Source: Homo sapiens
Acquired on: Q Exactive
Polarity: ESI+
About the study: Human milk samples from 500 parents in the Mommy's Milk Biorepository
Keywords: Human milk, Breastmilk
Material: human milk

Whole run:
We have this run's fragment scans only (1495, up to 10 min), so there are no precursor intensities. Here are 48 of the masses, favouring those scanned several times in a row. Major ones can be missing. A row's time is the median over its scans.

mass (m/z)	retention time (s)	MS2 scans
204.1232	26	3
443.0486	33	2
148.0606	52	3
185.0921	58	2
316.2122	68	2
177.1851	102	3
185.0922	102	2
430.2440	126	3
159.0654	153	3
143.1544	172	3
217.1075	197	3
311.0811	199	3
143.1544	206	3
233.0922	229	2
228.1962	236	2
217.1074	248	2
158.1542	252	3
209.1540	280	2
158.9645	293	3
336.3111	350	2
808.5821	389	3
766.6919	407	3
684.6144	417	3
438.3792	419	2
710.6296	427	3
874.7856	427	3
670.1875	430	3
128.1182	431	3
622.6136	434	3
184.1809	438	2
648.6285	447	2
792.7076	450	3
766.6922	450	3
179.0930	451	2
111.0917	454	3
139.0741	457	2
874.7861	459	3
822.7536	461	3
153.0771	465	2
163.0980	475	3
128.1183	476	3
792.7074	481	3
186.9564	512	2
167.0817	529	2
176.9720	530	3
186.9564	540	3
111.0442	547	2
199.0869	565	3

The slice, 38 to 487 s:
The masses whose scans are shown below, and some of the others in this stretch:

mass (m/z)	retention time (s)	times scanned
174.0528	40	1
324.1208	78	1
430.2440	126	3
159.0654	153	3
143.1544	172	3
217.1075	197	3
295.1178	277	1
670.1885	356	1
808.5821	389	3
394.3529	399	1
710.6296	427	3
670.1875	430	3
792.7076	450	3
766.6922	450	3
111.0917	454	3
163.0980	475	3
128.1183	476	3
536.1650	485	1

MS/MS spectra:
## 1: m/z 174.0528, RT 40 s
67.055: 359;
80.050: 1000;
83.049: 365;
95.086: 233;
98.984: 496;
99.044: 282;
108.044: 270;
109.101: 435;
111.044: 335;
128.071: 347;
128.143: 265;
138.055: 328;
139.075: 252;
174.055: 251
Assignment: Tentative composition C8H9NNaO2+. Another ion of the same compound would help confirm this.
Fragment ions: 174.055 C8H9NNaO2+ precursor; 138.055 C7H8NO2+; 111.044 C6H7O2+; 108.044 C6H6NO+; 99.044 C5H7O2+; 83.049 C5H7O+; 80.050 C5H6N+; 67.055 C5H7+

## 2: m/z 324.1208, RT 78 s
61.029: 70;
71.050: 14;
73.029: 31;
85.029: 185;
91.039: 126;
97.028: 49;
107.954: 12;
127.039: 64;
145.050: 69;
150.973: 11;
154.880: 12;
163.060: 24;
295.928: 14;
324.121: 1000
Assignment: Tentative formulas, best first: C17H19NNaO4+, score 0.31; C12H23NO7P+, score 0.26. By mass alone: 163.060 C6H11O5+, 145.050 C6H9O4+, 127.039 C6H7O3+, 97.028 C5H5O2+, 91.039 C3H7O3+, 85.029 C4H5O2+, 73.029 C3H5O2+, 71.050 C4H7O+, 61.029 C2H5O2+.

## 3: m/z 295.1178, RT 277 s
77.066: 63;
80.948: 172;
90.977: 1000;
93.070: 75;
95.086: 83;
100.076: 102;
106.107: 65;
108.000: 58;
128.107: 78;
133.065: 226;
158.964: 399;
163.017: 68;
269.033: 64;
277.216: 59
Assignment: Tentative composition C15H19O6+. This spectrum alone may not be enough to confirm it. Some main peaks are unassigned, so the spectrum may be mixed.

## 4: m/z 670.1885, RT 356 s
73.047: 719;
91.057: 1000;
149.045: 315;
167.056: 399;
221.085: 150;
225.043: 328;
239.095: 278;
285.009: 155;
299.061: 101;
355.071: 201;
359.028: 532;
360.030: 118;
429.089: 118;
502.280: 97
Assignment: Likely siloxane background ion.

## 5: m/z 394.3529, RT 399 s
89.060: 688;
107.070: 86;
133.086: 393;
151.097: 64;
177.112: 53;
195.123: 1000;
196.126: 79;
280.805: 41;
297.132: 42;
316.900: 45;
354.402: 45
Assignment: Ion C21H48NO5+, likely [M+NH4]+ of C21H44O5; structure open. Likely class: Organooxygen compounds.
Fragment ions: 195.123 C8H19O5+; 151.097 C6H15O4+; 107.070 C4H11O3+
Ranked candidates for C21H44O5 [M+NH4]+: 2-[2-[2-(2-tridecoxyethoxy)ethoxy]ethoxy]ethanol, CCCCCCCCCCCCCOCCOCCOCCOCCO: 0.13; 2-[2-[2-(2-tridecan-7-yloxyethoxy)ethoxy]ethoxy]ethanol, CCCCCCC(CCCCCC)OCCOCCOCCOCCO: 0.06; CCCCCCCCCCCC(C)OCCOCCOCCOCCO (in silico): 0.04; not listed: 0.77

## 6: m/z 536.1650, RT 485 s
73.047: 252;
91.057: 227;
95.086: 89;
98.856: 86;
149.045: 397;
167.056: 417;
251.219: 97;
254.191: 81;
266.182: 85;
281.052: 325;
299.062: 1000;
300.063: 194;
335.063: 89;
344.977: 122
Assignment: By mass alone: 149.045 C5H9O5+, 95.086 C7H11+.

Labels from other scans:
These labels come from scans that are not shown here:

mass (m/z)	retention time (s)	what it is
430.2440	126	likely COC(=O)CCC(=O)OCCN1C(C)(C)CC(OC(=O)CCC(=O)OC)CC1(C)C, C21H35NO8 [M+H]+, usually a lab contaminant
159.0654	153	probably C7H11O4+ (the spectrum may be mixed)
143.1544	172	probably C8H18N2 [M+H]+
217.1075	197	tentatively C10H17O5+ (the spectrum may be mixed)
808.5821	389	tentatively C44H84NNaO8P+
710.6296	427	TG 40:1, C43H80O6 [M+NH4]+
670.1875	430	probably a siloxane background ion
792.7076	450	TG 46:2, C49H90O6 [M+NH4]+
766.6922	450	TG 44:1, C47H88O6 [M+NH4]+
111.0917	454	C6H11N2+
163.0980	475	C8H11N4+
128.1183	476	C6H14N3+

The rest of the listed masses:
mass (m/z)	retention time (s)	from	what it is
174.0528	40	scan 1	tentatively C8H9NNaO2+
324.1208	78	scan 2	not assigned
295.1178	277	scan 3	tentatively C15H19O6+ (the spectrum may be mixed)
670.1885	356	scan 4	probably a siloxane background ion
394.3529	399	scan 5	probably C21H44O5 [M+NH4]+
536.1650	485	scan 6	not assigned